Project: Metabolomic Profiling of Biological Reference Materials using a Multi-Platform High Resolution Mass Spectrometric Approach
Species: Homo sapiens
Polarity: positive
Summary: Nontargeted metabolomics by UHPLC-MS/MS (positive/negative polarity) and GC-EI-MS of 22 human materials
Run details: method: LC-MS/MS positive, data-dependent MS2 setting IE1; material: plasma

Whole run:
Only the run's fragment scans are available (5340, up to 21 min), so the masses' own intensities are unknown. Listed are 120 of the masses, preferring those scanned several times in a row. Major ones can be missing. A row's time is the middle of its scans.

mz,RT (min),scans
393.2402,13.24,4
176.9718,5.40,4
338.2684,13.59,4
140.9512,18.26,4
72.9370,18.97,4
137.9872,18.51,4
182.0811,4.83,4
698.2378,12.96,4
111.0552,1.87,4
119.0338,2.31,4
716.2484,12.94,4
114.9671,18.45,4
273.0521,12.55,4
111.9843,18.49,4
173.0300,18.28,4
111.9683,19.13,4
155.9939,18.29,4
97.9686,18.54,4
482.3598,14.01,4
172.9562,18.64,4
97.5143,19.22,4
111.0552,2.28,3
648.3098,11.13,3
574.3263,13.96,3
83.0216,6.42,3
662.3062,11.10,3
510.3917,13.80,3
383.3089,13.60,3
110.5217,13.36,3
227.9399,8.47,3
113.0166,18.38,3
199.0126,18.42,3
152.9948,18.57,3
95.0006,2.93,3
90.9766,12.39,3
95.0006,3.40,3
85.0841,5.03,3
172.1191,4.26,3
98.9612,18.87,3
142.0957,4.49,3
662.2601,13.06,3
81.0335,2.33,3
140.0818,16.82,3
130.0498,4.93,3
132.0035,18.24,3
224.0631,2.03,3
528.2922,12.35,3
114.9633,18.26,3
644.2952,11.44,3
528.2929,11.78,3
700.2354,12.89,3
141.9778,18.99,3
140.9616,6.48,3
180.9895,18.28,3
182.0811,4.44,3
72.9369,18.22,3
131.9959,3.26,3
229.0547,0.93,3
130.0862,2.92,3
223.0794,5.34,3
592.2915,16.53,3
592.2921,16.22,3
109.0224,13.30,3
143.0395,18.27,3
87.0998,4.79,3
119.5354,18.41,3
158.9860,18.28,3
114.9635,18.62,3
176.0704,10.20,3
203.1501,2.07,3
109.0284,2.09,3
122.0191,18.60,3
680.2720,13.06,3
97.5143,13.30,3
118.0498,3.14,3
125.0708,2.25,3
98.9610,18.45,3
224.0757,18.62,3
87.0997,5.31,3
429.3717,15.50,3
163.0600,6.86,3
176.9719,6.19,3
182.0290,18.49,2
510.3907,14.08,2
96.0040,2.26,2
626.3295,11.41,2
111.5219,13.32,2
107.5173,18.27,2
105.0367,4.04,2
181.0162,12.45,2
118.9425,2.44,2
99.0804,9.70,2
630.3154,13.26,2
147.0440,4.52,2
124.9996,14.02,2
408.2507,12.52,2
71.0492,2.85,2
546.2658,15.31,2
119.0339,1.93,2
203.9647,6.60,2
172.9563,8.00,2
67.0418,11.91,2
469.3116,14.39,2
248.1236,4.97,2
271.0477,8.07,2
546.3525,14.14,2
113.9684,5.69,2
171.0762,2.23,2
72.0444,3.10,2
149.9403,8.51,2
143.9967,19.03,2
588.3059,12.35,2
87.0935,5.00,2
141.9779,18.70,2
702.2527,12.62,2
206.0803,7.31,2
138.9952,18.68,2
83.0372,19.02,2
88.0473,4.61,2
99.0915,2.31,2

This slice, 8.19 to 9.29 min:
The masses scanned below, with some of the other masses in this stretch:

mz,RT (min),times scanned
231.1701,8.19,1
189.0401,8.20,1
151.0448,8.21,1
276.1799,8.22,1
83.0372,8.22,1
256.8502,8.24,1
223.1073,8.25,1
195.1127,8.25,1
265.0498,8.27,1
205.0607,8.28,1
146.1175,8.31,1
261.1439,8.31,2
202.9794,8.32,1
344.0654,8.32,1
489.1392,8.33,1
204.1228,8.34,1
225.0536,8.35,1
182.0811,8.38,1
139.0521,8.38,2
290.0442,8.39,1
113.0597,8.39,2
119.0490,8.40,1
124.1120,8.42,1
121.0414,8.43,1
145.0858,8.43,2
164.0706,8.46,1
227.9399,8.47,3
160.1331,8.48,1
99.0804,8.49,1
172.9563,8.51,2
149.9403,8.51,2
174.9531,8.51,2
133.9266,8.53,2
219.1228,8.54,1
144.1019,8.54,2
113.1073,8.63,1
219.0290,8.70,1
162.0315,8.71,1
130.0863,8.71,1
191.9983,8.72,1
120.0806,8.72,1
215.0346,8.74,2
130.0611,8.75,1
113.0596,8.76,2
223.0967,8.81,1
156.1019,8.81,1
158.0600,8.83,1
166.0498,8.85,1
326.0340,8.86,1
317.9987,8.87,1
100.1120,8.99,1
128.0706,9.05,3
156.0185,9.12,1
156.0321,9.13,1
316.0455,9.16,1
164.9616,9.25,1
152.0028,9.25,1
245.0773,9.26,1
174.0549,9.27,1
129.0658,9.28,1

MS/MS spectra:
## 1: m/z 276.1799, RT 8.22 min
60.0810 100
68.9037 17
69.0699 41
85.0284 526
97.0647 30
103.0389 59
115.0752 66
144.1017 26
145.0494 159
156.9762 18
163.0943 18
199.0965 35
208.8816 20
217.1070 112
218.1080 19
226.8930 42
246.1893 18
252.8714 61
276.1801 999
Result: CAR 6:0;O, C13H25NO5, [M+H]+; acylcarnitine by its class-specific fragments.
Fragment ions:
- 276.1801 C13H26NO5+ precursor
- 217.1070 C10H17O5+ (C3H9N lost)
- 199.0965 C10H15O4+
- 145.0494 C6H9O4+
- 144.1017 C7H14NO2+
- 115.0752 C6H11O2+
- 103.0389 C4H7O3+
- 97.0647 C6H9O+
- 85.0284 C4H5O2+
- 69.0699 C5H9+
- 60.0810 C3H10N+

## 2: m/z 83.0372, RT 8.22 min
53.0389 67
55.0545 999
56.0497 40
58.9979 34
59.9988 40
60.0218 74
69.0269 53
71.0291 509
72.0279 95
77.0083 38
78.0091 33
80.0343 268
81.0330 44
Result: By mass alone: 53.0389 C4H5+.

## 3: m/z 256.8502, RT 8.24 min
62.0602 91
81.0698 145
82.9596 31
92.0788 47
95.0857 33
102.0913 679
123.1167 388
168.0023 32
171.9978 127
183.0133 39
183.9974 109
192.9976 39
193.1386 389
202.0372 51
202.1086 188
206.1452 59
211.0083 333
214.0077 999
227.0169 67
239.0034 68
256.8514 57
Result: Unknown.

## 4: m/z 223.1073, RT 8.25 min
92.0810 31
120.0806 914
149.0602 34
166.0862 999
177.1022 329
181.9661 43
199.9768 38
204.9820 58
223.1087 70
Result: [M+H]+ of C11H14N2O3: Glycyl-phenylalanine, NCC(=O)NC(Cc1ccccc1)C(=O)O, or an isomer much like it. Confidence 0.92. Class: Carboxylic acids and derivatives.
Fragment ions:
- 223.1087 C11H15N2O3+ precursor
- 177.1022 C10H13N2O+ (CH2O2 lost)
- 166.0862 C9H12NO2+ (C2H3NO lost)
- 120.0806 C8H10N+

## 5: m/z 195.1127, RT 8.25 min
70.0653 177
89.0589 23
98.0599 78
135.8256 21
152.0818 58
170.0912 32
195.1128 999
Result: [M+H]+ of C10H14N2O2; a weak lead is O=C1C2CCCN2C(=O)C2CCCN12 or something close to it. Confidence 0.51. Class: Carboxylic acids and derivatives.
Candidates for C10H14N2O2 [M+H]+, with the chance of each:
- 36% O=C1C2CCCN2C(=O)C2CCCN12
- 4% C=CCC1NC(=O)C2CCCN2C1=O
- 60% other
Fragment ions:
- 195.1128 C10H15N2O2+ precursor
- 98.0599 C5H8NO+ (C5H7NO lost)
- 70.0653 C4H8N+

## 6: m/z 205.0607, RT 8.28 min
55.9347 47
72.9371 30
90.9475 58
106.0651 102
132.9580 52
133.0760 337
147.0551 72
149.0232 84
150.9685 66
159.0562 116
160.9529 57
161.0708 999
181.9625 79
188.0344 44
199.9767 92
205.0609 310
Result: Tentative composition C10H9N2O3+. The call may need more than this one scan. Confidence 0.82.
Candidates for C10H8N2O3 [M+H]+, with the chance of each:
- 33% 2-(2-oxoquinoxalin-1-yl)acetic acid, O=C(O)Cn1c(=O)cnc2ccccc21
- 6% 3a,5-dihydro-3H-[1,3]oxazolo[3,4-a]quinoxaline-1,4-dione, O=C1Nc2ccccc2N2C(=O)OCC12
- 61% other
Fragment ions:
- 205.0609 C10H9N2O3+ precursor
- 188.0344 C10H6NO3+ (NH3 lost)
- 161.0708 C9H9N2O+ (CO2 lost)
- 159.0562 C9H7N2O+ (CH2O2 lost)
- 149.0232 C8H5O3+ (C2H4N2 lost)
- 147.0551 C8H7N2O+ (C2H2O2 lost)
- 133.0760 C8H9N2+ (C2O3 lost)
- 106.0651 C7H8N+ (C3HNO3 lost)

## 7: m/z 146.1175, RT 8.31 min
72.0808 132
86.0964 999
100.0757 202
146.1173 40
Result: The ion is C7H16NO2+. Confidence 1.00. Class: Carboxylic acids and derivatives.
Fragment ions:
- 146.1173 C7H16NO2+ precursor
- 100.0757 C5H10NO+ (C2H6O lost)
- 86.0964 C5H12N+ (C2H4O2 lost)
- 72.0808 C4H10N+ (C3H6O2 lost)

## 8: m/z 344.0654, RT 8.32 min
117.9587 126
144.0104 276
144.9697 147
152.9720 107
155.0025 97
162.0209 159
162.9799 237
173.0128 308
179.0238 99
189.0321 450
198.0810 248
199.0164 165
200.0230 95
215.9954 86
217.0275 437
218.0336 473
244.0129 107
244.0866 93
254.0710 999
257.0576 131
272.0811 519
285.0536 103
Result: Probably not a sample metabolite as such: iron adduct ion, FeC12H20N2O6+. Confidence 0.85.

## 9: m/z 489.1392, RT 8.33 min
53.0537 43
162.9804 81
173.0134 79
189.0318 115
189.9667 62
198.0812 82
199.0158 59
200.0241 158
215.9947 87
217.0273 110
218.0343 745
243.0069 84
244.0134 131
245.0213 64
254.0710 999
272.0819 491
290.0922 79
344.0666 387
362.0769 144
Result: Probably not a sample metabolite as such: iron adduct ion, FeC18H34O10Na+. Confidence 0.55.

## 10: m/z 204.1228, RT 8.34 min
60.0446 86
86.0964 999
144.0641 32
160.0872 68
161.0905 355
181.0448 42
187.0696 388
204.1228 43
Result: The ion is C9H18NO4+. Confidence 0.99. Class: Carboxylic acids and derivatives.
Fragment ions:
- 204.1228 C9H18NO4+ precursor
- 86.0964 C5H12N+
- 60.0446 C2H6NO+

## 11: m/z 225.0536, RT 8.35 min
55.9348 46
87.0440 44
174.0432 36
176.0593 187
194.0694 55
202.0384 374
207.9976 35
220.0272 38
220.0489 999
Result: Probably not a sample metabolite as such: calcium adduct ion, CaC8H13N2O3+. Confidence 0.65.

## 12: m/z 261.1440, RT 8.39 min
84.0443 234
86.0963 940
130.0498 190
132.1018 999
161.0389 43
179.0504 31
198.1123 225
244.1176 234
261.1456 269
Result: Neutral formula C11H20N2O5 ([M+H]+); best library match gamma-Glutamylleucine, SMILES CC(C)CC(N=C(O)CCC(N)C(=O)O)C(=O)O. Stereochemistry is not determined. Belongs to Carboxylic acids and derivatives.
Fragment ions:
- 261.1456 C11H21N2O5+ precursor
- 244.1176 C11H18NO5+ (NH3 lost)
- 198.1123 C10H16NO3+ (CH5NO2 lost)
- 132.1018 C6H14NO2+
- 130.0498 C5H8NO3+
- 86.0963 C5H12N+
- 84.0443 C4H6NO+

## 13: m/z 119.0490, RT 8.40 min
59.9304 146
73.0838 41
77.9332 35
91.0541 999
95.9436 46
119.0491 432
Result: The ion is C8H7O+. May be an in-source fragment. Confidence 1.00.
Fragment ions:
- 119.0491 C8H7O+ precursor
- 91.0541 C7H7+ (CO lost)

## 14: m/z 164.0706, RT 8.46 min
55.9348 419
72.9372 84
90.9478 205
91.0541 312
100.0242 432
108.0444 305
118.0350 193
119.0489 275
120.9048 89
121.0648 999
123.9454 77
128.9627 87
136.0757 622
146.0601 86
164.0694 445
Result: The ion is C9H10NO2+. Confidence 1.00.
Candidates, with the chance of each:
- 16% Tyrosine, NC(Cc1ccc(O)cc1)C(=O)O as [M+H-H2O]+
- 4% O=CNC=Cc1ccc(O)cc1 as [M+H]+
- 80% other
Fragment ions:
- 164.0694 C9H10NO2+ precursor
- 146.0601 C9H8NO+ (H2O lost)
- 136.0757 C8H10NO+ (CO lost)
- 121.0648 C8H9O+ (HNCO lost)
- 119.0489 C8H7O+ (CH3NO lost)
- 108.0444 C6H6NO+ (C3H4O lost)
- 91.0541 C7H7+ (C2H3NO2 lost)

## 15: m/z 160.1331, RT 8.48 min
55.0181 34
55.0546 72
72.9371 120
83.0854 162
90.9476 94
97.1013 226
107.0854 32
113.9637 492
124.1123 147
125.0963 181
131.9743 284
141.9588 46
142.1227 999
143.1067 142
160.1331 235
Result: The ion is C8H18NO2+. Confidence 1.00. Class: Fatty Acyls.
Fragment ions:
- 160.1331 C8H18NO2+ precursor
- 143.1067 C8H15O2+ (NH3 lost)
- 142.1227 C8H16NO+ (H2O lost)
- 125.0963 C8H13O+ (H2O + NH3 lost)
- 124.1123 C8H14N+ (2 H2O lost)
- 97.1013 C7H13+ (CH5NO2 lost)
- 83.0854 C6H11+ (C2H7NO2 lost)
- 55.0546 C4H7+

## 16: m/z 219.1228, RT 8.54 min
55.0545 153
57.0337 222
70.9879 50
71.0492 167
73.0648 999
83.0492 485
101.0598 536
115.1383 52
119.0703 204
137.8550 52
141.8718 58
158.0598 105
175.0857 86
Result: Ranked ion formulas (unconfirmed): C10H19O5+, score 0.81. If right, neutral C10H18O5, [M+H]+. Assuming C10H19O5+: peaks explained: 119.0703 C5H11O3+, 101.0598 C5H9O2+, 83.0492 C5H7O+, 73.0648 C4H9O+, 71.0492 C4H7O+, 57.0337 C3H5O+, 55.0545 C4H7+. Losses from the precursor: C6H10O4 to 73.0648.

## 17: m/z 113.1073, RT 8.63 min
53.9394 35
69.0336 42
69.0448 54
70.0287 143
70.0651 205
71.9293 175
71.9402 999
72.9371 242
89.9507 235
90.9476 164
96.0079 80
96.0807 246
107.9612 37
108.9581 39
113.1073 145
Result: Tentative composition C6H13N2+. Some main peaks are unassigned, so the spectrum may be mixed.

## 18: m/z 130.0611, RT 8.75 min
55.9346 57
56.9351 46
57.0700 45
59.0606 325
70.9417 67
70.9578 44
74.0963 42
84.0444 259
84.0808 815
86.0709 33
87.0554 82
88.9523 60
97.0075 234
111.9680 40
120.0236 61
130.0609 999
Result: The ion is C4H8N3O2+. This ion alone may not settle the call.

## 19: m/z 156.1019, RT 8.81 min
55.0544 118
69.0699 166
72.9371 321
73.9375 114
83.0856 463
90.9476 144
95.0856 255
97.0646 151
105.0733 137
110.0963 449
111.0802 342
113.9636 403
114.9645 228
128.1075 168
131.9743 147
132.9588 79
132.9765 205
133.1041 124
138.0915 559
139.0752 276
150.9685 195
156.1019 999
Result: Ion C8H14NO2+, likely [M+H]+ of C8H13NO2; structure open. Confidence 0.75.
Candidates for C8H13NO2 [M+H]+, with the chance of each:
- 10% Bemegride, CCC1(C)CC(=O)NC(=O)C1
- 3% azonane-2,9-dione, O=C1CCCCCCC(=O)N1
- 87% other
Fragment ions:
- 156.1019 C8H14NO2+ precursor
- 139.0752 C8H11O2+ (NH3 lost)
- 138.0915 C8H12NO+ (H2O lost)
- 128.1075 C7H14NO+ (CO lost)
- 111.0802 C7H11O+ (CH3NO lost)
- 110.0963 C7H12N+ (CH2O2 lost)
- 97.0646 C6H9O+ (C2H5NO lost)
- 95.0856 C7H11+ (CH3NO2 lost)
- 83.0856 C6H11+ (C2H3NO2 lost)
- 69.0699 C5H9+ (C3H5NO2 lost)
- 55.0544 C4H7+

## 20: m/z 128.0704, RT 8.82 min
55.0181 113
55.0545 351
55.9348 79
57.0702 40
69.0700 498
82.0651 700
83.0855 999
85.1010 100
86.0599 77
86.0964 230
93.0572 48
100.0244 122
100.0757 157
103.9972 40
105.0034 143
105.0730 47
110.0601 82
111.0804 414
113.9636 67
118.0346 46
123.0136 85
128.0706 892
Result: The ion is C6H10NO2+. May be an in-source fragment.

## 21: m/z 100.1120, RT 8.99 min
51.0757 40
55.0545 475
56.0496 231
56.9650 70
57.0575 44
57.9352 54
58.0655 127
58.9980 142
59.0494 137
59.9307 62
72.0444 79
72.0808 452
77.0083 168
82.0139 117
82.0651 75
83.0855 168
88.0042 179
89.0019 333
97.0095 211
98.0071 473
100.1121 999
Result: Ion C6H14N+, likely [M+H]+ of C6H13N; structure open.

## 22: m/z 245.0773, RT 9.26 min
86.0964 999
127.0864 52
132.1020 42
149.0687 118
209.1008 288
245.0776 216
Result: Losses from the precursor: HCl to 209.1008. By mass alone: 127.0864 C6H11N2O+, 86.0964 C5H12N+.

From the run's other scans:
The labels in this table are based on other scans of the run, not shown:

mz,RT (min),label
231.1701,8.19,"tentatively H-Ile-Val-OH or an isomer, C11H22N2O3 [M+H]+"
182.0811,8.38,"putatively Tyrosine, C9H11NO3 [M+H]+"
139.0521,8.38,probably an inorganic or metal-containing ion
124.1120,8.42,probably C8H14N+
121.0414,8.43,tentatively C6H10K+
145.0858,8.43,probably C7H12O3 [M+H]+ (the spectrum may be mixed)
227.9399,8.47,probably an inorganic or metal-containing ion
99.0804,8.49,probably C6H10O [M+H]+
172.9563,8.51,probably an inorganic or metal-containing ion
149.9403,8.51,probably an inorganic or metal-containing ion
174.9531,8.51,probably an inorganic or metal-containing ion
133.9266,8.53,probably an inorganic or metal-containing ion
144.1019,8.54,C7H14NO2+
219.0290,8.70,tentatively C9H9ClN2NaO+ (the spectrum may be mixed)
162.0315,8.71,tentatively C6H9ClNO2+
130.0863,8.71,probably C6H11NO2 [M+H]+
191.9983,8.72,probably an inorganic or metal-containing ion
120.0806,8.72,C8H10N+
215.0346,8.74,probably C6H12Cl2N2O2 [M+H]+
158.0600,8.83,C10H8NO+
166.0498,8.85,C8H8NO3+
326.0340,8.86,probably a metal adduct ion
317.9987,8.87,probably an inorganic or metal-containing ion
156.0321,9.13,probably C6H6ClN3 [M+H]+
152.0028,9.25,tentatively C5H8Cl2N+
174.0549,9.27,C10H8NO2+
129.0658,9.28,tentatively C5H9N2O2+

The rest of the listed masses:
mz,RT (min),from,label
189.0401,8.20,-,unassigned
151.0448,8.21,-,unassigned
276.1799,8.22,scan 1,"CAR 6:0;O, C13H25NO5 [M+H]+"
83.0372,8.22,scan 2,unassigned
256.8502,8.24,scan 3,unassigned
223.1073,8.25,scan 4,"Glycyl-phenylalanine or an isomer, C11H14N2O3 [M+H]+"
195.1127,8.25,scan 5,"tentatively O=C1C2CCCN2C(=O)C2CCCN12 or an isomer, C10H14N2O2 [M+H]+"
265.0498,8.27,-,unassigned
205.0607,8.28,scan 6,tentatively C10H9N2O3+
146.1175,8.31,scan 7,C7H16NO2+
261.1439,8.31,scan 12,"putatively gamma-Glutamylleucine or an isomer, C11H20N2O5 [M+H]+"
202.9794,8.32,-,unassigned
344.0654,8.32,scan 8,probably an iron adduct ion
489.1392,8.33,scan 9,probably an iron adduct ion
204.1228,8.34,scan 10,C9H18NO4+
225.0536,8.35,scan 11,probably a calcium adduct ion
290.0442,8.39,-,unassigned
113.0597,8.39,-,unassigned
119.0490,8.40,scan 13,C8H7O+
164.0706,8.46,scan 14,C9H10NO2+
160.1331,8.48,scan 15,C8H18NO2+
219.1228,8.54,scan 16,unassigned
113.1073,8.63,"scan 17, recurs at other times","tentatively C6H13N2+ (the spectrum may be mixed) (perhaps background, or a peak's tail)"
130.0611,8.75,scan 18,probably C4H8N3O2+
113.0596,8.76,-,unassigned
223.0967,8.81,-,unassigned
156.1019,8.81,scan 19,probably C8H13NO2 [M+H]+
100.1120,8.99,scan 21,probably C6H13N [M+H]+
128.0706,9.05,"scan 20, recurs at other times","probably C6H10NO2+ (perhaps background, or a peak's tail)"
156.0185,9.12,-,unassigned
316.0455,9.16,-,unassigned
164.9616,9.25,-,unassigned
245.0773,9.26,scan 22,unassigned